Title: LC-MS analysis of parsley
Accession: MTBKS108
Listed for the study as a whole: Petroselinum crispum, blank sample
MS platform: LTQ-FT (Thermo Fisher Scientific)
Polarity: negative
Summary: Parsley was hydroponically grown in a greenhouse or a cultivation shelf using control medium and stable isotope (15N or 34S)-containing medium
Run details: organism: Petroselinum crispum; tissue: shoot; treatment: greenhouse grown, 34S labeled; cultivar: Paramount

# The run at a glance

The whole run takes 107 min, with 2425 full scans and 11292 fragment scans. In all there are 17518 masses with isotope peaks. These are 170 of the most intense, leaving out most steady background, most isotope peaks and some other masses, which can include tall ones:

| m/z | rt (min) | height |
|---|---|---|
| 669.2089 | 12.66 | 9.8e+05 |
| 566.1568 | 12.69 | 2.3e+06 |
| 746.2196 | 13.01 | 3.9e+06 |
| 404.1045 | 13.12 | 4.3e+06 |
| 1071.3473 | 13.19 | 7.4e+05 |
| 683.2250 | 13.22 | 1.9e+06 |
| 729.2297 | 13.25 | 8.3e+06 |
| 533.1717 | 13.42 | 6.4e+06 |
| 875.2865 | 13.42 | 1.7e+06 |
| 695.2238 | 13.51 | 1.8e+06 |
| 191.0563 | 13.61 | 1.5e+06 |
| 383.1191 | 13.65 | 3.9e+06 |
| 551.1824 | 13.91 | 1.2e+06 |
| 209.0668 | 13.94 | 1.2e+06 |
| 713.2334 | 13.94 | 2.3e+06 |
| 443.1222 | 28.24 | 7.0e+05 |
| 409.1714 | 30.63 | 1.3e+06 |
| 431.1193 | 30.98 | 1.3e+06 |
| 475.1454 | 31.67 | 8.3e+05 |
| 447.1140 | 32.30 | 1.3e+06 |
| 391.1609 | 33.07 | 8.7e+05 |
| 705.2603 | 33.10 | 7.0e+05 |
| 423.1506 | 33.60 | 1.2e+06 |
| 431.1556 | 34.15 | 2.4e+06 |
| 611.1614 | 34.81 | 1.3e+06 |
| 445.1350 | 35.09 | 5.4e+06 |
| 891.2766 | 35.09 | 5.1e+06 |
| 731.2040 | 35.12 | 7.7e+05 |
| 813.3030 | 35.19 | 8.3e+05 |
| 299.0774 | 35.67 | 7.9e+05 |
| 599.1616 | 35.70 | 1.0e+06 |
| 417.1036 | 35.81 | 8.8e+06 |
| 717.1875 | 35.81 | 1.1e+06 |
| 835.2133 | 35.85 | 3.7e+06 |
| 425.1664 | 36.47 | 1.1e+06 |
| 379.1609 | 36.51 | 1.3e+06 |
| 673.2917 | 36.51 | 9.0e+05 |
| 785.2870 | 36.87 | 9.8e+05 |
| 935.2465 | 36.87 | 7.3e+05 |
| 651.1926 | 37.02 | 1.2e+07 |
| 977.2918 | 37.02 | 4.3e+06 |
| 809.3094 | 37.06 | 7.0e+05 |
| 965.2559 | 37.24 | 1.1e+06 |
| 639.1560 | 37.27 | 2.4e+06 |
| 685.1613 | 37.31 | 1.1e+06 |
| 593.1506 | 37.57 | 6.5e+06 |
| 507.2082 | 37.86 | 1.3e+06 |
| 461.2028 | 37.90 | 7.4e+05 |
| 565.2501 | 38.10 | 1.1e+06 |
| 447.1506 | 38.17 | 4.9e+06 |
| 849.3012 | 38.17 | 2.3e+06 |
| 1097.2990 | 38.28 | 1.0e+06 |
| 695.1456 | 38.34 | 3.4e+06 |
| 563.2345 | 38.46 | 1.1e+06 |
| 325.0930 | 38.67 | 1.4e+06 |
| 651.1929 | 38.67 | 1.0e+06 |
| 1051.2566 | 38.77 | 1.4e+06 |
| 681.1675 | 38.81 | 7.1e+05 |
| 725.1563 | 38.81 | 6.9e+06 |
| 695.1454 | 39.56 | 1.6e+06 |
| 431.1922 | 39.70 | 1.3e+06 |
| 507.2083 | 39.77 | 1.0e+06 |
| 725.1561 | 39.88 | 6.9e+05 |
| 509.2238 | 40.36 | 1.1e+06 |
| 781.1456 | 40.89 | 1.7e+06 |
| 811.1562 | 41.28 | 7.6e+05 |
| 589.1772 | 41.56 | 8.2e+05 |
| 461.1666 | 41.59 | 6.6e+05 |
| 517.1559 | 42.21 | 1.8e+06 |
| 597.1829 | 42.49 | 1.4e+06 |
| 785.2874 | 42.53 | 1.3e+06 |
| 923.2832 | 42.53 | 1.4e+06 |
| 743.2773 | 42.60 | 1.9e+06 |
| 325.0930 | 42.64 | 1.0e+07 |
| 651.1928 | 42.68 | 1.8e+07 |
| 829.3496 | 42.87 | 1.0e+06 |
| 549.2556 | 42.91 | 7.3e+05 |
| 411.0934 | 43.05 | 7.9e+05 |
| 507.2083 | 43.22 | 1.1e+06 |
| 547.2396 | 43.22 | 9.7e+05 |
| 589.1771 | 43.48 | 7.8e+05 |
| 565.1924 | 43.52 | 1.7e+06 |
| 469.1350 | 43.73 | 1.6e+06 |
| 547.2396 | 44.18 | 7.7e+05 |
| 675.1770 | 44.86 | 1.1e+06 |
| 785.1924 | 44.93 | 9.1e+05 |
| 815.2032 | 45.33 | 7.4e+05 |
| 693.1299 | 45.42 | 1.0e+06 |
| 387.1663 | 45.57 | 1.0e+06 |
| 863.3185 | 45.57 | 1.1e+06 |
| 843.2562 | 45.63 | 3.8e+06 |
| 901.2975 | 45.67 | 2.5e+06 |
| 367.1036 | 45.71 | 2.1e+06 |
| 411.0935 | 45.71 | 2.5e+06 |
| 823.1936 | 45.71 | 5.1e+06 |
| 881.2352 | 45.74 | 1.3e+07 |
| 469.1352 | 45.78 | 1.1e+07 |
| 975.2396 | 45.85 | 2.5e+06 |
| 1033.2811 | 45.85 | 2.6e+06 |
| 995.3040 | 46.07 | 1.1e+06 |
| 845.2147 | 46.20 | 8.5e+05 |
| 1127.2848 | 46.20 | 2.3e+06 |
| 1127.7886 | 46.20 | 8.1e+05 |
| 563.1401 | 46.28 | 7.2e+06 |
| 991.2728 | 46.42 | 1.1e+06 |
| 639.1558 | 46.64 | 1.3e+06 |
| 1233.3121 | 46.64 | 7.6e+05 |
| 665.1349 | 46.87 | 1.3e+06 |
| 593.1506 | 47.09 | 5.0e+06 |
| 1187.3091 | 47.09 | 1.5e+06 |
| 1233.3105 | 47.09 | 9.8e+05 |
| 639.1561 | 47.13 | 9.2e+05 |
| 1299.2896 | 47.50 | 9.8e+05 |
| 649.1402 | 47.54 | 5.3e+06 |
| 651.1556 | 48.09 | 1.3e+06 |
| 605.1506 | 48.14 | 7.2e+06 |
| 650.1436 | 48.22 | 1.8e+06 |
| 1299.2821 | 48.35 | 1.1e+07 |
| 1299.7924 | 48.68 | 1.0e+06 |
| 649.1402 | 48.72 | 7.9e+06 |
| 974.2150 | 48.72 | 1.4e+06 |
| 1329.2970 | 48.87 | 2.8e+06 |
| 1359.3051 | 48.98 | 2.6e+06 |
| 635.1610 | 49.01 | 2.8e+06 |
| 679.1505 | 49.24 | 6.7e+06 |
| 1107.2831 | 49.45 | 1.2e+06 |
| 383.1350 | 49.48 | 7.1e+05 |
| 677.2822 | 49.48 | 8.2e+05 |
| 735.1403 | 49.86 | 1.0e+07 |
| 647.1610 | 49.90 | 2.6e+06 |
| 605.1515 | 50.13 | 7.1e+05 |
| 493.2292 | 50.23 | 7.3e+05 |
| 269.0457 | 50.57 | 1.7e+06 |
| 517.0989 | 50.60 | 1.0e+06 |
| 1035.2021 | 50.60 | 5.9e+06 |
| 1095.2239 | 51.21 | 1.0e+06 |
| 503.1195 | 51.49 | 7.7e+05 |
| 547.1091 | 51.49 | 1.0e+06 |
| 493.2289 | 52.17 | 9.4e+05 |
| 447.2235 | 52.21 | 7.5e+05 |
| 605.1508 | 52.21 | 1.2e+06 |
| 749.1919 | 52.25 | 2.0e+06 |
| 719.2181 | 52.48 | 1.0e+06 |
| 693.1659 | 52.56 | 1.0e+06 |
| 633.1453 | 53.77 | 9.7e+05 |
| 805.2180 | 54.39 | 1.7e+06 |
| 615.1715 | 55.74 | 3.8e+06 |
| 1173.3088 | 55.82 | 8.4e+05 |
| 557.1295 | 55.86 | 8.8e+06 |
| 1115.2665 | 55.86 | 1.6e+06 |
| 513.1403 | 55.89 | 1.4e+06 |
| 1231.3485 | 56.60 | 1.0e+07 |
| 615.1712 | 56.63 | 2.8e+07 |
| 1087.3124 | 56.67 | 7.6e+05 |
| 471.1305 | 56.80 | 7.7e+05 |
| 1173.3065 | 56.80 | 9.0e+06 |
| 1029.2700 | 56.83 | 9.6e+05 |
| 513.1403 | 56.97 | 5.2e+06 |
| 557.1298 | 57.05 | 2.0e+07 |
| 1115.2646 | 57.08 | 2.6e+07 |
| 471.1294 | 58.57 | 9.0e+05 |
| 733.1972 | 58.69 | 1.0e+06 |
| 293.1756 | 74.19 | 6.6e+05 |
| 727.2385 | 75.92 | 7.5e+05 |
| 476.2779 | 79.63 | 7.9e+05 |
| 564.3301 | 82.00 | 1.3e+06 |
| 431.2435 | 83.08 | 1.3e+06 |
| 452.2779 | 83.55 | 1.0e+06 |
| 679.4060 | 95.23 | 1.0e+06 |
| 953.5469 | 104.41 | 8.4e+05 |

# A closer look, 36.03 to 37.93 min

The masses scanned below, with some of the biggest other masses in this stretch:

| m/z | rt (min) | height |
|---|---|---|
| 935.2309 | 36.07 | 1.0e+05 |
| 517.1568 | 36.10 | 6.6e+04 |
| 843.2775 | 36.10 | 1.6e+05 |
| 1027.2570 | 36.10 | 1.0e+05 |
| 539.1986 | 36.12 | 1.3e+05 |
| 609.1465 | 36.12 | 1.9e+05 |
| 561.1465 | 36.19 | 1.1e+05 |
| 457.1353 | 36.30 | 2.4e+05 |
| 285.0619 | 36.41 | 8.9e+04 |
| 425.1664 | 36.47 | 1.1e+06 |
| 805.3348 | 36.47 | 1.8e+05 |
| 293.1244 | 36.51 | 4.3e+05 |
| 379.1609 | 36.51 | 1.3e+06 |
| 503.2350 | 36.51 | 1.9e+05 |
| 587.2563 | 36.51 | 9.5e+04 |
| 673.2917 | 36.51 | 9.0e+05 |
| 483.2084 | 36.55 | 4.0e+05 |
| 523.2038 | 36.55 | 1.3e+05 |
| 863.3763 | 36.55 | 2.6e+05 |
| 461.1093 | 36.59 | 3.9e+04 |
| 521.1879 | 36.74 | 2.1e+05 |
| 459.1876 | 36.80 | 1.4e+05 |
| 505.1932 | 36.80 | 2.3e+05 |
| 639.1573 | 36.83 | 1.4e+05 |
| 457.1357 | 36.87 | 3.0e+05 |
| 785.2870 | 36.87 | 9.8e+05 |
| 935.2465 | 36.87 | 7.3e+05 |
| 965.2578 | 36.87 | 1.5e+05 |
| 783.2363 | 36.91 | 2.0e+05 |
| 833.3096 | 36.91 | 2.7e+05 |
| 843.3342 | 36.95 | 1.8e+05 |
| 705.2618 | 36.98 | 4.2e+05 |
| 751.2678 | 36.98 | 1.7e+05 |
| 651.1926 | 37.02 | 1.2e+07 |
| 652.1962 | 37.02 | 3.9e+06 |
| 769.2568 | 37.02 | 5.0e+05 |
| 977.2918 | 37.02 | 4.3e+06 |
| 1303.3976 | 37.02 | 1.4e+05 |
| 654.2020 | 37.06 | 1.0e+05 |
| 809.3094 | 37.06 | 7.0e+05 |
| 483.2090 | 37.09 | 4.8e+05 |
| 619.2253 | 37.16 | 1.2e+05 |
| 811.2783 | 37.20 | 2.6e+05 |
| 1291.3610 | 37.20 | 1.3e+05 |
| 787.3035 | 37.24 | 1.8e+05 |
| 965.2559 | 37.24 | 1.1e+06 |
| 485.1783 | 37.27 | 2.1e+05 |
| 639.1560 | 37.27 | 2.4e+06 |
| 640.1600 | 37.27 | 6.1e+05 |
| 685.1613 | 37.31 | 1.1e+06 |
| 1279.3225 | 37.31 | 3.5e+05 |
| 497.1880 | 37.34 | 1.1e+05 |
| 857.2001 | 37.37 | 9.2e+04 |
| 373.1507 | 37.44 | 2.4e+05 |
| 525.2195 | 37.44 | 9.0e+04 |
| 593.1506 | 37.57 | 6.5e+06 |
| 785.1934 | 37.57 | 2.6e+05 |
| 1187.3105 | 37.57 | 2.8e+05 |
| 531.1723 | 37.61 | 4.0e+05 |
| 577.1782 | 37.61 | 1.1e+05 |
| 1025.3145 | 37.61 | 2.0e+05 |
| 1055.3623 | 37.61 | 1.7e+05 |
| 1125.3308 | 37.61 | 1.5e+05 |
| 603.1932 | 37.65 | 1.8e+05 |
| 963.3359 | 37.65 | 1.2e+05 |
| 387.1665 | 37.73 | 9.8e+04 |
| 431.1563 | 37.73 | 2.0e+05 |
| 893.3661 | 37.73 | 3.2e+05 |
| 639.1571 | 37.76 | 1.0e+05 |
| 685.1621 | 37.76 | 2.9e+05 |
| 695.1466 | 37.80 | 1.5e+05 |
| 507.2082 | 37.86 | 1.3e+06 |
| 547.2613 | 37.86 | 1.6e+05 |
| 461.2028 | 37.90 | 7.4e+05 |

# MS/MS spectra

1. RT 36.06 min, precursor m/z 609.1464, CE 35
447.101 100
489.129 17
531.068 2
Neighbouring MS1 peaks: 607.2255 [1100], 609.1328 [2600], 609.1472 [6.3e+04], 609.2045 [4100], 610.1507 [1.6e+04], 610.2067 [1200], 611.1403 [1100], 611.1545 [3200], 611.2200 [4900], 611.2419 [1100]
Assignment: Composition C27H29O16-; not identified further.

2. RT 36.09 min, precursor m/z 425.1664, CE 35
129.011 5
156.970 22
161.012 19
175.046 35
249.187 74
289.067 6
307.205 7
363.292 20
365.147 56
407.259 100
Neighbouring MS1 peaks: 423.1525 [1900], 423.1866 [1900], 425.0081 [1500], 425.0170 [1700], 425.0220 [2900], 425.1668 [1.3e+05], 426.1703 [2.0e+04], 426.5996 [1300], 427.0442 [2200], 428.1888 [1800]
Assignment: Neutral losses: C2H4O2 to 365.147. Ion formula probably C17H29O12-.

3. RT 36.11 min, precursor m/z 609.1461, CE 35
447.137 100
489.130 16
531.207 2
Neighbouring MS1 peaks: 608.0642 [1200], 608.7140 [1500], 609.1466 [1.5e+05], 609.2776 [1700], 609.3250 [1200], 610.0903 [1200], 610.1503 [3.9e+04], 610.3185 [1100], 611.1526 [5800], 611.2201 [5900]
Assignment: Ion formula probably C27H29O16-. A better scan would help confirm this.

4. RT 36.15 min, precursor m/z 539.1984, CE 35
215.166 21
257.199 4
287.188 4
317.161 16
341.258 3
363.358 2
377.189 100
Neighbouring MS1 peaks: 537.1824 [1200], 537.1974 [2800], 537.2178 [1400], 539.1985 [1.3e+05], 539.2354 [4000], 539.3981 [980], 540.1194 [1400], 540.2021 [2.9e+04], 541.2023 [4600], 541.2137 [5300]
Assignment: Formula candidates: C23H31N4O11- 0.10. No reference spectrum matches.

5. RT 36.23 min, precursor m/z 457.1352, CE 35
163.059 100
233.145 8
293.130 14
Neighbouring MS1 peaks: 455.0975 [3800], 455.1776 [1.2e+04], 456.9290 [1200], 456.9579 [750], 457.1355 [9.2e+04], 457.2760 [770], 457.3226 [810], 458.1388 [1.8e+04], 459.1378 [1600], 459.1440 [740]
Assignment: Composition C20H25O12-; not identified further. A better scan would help confirm this. Much of the strong signal is not assigned to this ion.

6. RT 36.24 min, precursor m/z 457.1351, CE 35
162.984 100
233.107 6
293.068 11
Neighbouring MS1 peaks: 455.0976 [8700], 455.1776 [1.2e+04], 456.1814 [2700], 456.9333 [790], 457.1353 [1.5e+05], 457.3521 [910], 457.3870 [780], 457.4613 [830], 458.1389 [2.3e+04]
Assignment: Composition C20H25O12-; not identified further. A better scan would help confirm this. Much of the strong signal is not assigned to this ion.

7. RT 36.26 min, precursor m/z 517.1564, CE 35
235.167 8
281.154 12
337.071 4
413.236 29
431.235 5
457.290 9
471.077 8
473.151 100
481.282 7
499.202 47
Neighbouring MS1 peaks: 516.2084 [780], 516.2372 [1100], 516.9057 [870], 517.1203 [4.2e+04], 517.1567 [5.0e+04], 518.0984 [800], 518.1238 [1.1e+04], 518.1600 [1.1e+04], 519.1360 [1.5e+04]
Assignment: Ion formula probably C22H29O14-. This ion alone may not settle the call. Much of the strong signal is not assigned to this ion.

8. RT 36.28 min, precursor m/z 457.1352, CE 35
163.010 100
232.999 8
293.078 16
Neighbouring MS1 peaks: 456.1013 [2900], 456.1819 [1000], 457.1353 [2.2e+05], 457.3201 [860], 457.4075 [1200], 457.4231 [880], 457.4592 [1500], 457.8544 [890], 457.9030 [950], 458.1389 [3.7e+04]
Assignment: Composition C20H25O12-; not identified further. A better scan would help confirm this.

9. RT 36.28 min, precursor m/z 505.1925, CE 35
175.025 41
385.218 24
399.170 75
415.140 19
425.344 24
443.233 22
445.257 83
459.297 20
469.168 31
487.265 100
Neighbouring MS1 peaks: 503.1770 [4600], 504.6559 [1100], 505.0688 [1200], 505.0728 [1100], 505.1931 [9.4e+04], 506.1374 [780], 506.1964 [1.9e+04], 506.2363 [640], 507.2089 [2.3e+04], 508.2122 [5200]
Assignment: Ion formula probably C22H33O13-. Much of the strong signal is not assigned to this ion.

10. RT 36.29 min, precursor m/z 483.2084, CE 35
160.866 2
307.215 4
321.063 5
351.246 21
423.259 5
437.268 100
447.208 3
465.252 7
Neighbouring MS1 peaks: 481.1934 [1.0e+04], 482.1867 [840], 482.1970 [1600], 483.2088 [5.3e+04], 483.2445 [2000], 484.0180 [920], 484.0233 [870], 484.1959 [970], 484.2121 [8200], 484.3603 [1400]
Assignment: Ion formula probably C20H35O13-. A better scan would help confirm this. Much of the strong signal is not assigned to this ion.

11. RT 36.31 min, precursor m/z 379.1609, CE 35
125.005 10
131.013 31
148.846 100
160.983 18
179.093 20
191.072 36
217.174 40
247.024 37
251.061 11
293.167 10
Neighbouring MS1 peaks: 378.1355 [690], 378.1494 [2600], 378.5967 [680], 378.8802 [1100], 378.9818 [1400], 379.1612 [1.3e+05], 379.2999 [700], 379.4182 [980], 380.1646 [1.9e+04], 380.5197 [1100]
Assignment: Composition C16H27O10-; not identified further. A better scan would help confirm this. Much of the strong signal is not assigned to this ion.

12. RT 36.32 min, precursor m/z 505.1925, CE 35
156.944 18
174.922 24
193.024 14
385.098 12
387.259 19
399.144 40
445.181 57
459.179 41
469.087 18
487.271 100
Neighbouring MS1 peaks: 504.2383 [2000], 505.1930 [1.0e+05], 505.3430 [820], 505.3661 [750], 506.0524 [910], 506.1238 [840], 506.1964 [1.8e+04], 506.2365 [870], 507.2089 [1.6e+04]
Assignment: Ion formula probably C22H33O13-. Much of the strong signal is not assigned to this ion.

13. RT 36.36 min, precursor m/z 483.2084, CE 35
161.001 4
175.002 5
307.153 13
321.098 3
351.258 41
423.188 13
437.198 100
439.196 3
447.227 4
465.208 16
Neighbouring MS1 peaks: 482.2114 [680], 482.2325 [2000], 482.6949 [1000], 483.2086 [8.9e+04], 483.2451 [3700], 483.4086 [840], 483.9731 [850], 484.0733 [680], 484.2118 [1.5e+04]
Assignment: Neutral losses: C2H4O2 to 423.188. Ion formula probably C20H35O13-.

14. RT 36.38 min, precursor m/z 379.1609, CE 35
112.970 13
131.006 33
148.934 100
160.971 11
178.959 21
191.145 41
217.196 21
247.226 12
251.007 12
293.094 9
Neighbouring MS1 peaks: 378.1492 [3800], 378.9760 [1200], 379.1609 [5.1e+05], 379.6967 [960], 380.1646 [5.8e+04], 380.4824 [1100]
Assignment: Composition C16H27O10-; not identified further. A better scan would help confirm this. Much of the strong signal is not assigned to this ion.

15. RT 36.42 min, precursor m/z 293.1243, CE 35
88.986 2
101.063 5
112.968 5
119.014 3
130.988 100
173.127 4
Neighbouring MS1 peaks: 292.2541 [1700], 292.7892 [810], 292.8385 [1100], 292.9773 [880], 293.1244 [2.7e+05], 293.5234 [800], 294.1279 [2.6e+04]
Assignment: Composition C12H21O8-; not identified further. A better scan would help confirm this. Much of the strong signal is not assigned to this ion.

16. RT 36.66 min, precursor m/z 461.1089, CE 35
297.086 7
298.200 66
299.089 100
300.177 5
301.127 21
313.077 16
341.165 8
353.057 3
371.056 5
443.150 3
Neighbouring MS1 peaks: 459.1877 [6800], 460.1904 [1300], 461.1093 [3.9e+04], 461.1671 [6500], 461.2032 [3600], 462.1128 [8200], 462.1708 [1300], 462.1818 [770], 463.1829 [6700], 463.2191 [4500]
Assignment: Ion formula probably C22H21O11-. Much of the strong signal is not assigned to this ion.

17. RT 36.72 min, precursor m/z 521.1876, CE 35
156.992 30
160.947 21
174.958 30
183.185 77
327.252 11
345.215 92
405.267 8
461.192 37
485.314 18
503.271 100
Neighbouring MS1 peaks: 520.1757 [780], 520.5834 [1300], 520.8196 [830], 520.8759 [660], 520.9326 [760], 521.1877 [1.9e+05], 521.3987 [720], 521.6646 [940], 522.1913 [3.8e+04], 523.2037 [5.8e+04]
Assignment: Composition C22H33O14-; not identified further. A better scan would help confirm this. Much of the strong signal is not assigned to this ion.

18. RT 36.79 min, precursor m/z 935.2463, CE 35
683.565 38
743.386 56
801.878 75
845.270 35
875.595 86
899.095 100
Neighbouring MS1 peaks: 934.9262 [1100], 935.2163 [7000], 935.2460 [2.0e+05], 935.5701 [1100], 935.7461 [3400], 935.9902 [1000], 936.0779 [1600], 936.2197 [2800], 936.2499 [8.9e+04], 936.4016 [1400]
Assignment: Ion formula probably C42H47O24-. A better scan would help confirm this. Much of the strong signal is not assigned to this ion.

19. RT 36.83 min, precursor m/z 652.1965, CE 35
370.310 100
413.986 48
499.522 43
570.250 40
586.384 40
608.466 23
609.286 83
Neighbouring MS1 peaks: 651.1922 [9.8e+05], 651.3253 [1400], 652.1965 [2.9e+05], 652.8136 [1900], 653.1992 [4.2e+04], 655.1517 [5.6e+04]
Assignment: Ion formula probably C30H35O16-. The selected precursor is its M+1 isotope peak.

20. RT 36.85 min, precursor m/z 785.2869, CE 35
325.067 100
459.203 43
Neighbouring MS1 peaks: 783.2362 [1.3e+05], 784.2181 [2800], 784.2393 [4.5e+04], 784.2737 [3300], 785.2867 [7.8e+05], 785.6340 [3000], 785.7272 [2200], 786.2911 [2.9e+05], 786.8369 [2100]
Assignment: Ion formula probably C36H49O19-. Estimated probability 0.64.

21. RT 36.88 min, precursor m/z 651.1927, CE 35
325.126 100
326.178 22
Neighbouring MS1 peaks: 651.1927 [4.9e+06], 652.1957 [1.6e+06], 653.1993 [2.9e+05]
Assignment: Ion formula probably C30H35O16-. A better scan would help confirm this.

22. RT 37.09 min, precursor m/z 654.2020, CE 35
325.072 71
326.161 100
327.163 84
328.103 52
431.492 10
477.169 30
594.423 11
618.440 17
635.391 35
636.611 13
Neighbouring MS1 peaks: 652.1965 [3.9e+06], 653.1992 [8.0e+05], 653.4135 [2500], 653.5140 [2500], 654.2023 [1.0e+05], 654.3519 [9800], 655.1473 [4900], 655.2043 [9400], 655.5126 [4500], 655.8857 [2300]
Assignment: Formula candidates: C29H36NO16- 0.22. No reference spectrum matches.

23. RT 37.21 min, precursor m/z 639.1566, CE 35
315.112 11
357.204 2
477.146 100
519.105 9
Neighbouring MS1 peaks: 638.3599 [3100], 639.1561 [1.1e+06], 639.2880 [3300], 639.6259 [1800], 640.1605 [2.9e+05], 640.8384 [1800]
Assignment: Composition C28H31O17-; not identified further. A better scan would help confirm this.

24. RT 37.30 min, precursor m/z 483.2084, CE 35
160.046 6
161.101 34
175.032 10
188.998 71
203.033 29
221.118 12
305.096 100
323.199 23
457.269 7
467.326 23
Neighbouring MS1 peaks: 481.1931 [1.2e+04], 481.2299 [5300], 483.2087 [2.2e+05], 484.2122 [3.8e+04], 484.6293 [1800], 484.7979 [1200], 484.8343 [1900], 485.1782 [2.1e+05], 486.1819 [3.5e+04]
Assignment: Composition C20H35O13-; not identified further. A better scan would help confirm this. Much of the strong signal is not assigned to this ion.

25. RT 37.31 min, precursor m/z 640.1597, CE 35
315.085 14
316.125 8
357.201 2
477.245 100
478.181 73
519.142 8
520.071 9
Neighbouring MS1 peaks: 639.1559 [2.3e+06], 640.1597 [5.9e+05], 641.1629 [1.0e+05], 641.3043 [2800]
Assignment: Composition C28H31O17-; not identified further. The selected precursor is its M+1 isotope peak.

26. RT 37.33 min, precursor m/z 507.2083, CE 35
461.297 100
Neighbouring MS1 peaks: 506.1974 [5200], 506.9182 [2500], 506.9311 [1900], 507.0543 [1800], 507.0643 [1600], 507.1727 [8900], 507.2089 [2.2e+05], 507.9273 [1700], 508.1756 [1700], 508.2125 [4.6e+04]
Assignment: Composition C22H35O13-; not identified further. A better scan would help confirm this. Much of the strong signal is not assigned to this ion.

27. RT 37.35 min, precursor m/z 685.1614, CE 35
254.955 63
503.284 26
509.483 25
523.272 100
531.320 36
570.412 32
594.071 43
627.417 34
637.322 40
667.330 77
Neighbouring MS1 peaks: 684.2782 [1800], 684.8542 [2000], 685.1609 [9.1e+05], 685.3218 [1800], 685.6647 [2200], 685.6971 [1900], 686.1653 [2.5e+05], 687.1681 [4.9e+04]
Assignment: Comes out with scan 23, and together they fit one molecule, C28H32O17, as [M-H]- there and [M+HCOO]- here. The ion is then C29H33O19-.

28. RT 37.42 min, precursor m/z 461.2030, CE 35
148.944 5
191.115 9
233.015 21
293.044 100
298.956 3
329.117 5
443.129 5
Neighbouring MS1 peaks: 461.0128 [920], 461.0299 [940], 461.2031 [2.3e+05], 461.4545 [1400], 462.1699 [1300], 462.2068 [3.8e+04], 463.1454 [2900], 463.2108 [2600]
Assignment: Ion formula probably C21H33O11-. A better scan would help confirm this. Much of the strong signal is not assigned to this ion.

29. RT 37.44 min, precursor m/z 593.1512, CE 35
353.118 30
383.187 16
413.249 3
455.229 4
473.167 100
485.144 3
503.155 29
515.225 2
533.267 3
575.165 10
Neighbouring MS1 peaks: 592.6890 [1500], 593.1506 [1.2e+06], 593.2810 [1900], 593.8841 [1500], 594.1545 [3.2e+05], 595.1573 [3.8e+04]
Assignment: Ion formula probably C27H29O15-.

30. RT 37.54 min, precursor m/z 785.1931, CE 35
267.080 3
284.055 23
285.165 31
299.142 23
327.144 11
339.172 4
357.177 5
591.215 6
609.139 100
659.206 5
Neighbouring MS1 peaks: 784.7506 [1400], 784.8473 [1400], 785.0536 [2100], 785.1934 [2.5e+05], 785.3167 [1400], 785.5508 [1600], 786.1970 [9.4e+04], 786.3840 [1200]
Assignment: [M-H]- of C37H38O19; a weak lead is COc1cc(C=CC(=O)OCC2OC(OC3C(Oc4c(-c5ccc(O)c(O)c5)oc5cc(O)cc(O)c5c4=O)OC(C)C(O)C3O)C(O)C(O)C2O)ccc1O or something close to it. Estimated probability 0.57. Likely class: Flavonoids.

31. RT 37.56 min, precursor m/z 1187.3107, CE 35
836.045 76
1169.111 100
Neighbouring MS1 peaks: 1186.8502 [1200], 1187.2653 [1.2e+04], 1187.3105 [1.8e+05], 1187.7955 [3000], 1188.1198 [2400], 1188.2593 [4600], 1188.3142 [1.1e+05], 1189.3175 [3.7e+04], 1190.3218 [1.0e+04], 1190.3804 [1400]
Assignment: Ion formula probably C54H59O30-. This ion alone may not settle the call. Much of the strong signal is not assigned to this ion.

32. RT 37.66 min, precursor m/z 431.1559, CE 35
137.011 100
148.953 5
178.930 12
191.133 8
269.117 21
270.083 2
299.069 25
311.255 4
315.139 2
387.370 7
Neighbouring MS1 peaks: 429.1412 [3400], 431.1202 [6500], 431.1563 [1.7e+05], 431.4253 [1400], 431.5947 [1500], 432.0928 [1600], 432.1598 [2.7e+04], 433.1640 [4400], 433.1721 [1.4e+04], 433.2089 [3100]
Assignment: Ion formula probably C19H27O11-. A better scan would help confirm this. Much of the strong signal is not assigned to this ion.

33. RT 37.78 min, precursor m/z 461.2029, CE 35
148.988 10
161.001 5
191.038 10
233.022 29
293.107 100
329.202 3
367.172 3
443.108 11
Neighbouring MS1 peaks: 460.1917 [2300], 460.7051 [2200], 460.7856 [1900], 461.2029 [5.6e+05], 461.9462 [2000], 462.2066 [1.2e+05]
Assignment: Composition C21H33O11-; not identified further. A better scan would help confirm this.

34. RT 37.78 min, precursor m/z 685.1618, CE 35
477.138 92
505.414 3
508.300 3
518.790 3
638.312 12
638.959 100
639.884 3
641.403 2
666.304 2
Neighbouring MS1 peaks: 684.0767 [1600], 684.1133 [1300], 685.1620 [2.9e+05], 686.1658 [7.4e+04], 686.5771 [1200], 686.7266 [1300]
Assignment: Ion formula probably C29H33O19-. Much of the strong signal is not assigned to this ion.

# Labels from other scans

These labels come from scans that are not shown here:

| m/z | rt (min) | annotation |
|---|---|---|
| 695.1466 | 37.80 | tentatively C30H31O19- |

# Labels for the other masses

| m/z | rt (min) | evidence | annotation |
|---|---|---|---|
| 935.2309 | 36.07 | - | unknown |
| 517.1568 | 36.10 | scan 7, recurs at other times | tentatively C22H29O14- (the spectrum may be mixed) (perhaps background, or a peak's tail) |
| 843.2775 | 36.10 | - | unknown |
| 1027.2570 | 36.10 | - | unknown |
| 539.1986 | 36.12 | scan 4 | unknown |
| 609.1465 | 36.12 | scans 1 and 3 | probably C27H29O16- |
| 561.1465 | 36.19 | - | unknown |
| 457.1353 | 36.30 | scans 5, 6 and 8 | probably C20H25O12- (the spectrum may be mixed) |
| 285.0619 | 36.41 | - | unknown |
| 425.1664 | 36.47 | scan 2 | tentatively C17H29O12- |
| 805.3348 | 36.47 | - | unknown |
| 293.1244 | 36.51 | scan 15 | probably C12H21O8- (the spectrum may be mixed) |
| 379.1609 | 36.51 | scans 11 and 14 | probably C16H27O10- (the spectrum may be mixed) |
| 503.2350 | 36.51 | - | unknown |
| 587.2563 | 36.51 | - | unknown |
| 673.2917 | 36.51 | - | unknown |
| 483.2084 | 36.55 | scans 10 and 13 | tentatively C20H35O13- (the spectrum may be mixed) |
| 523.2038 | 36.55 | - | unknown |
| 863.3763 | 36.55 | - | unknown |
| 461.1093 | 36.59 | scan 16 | tentatively C22H21O11- (the spectrum may be mixed) |
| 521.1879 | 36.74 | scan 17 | probably C22H33O14- (the spectrum may be mixed) |
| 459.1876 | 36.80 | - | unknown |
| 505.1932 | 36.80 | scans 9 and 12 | tentatively C22H33O13- (the spectrum may be mixed) |
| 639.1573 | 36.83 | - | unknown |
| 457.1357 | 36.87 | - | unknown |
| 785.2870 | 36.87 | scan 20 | tentatively C36H49O19- |
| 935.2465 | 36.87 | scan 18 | tentatively C42H47O24- (the spectrum may be mixed) |
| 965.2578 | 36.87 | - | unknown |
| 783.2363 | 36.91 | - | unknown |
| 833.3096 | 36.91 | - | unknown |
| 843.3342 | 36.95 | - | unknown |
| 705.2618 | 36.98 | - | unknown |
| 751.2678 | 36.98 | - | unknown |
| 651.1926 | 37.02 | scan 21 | tentatively C30H35O16- |
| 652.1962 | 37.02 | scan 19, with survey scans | probably an isotope peak of 651.1926 |
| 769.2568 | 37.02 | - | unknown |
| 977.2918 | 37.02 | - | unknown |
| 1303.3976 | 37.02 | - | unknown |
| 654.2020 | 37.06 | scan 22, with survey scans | probably an isotope peak of 651.1926 |
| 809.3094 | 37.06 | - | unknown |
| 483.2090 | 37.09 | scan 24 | probably C20H35O13- (the spectrum may be mixed) |
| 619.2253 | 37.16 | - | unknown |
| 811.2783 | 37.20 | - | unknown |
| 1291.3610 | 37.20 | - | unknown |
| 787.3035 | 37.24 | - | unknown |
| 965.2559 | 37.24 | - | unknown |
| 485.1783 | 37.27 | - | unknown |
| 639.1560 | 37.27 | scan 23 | probably C28H31O17-, which with 685.1613 and 1279.3225 fits [M-H]- of C28H32O17 |
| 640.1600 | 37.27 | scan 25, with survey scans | probably an isotope peak of 639.1560 |
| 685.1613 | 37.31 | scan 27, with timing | probably [M+HCOO]- of the molecule that gives 639.1560 (C28H32O17) |
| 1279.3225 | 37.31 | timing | probably [2M-H]- of the molecule that gives 639.1560 (C28H32O17) |
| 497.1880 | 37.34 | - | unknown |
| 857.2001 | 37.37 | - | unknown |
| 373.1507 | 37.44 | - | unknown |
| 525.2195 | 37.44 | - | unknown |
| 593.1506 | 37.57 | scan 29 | tentatively C27H29O15- |
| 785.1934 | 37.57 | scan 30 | tentatively COc1cc(C=CC(=O)OCC2OC(OC3C(Oc4c(-c5ccc(O)c(O)c5)oc5cc(O)cc(O)c5c4=O)OC(C)C(O)C3O)C(O)C(O)C2O)ccc1O or an isomer, C37H38O19 [M-H]- |
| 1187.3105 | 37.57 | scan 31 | tentatively C54H59O30- (the spectrum may be mixed) |
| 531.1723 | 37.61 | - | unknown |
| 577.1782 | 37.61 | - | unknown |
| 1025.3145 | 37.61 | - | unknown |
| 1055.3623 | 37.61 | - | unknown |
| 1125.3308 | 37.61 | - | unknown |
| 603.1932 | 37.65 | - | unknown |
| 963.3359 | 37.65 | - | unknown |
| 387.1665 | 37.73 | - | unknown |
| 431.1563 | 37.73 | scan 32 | tentatively C19H27O11- (the spectrum may be mixed) |
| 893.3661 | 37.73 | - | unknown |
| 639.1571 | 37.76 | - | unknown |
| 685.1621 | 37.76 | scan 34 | tentatively C29H33O19- (the spectrum may be mixed) |
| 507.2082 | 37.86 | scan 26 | probably C22H35O13- (the spectrum may be mixed) |
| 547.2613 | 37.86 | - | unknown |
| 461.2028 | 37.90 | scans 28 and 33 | tentatively C21H33O11- (the spectrum may be mixed) |

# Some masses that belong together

- At 37.27 min, 3 masses probably come from one molecule, C28H32O17: 639.1560 [M-H]-, 685.1613 [M+HCOO]- and 1279.3225 [2M-H]-.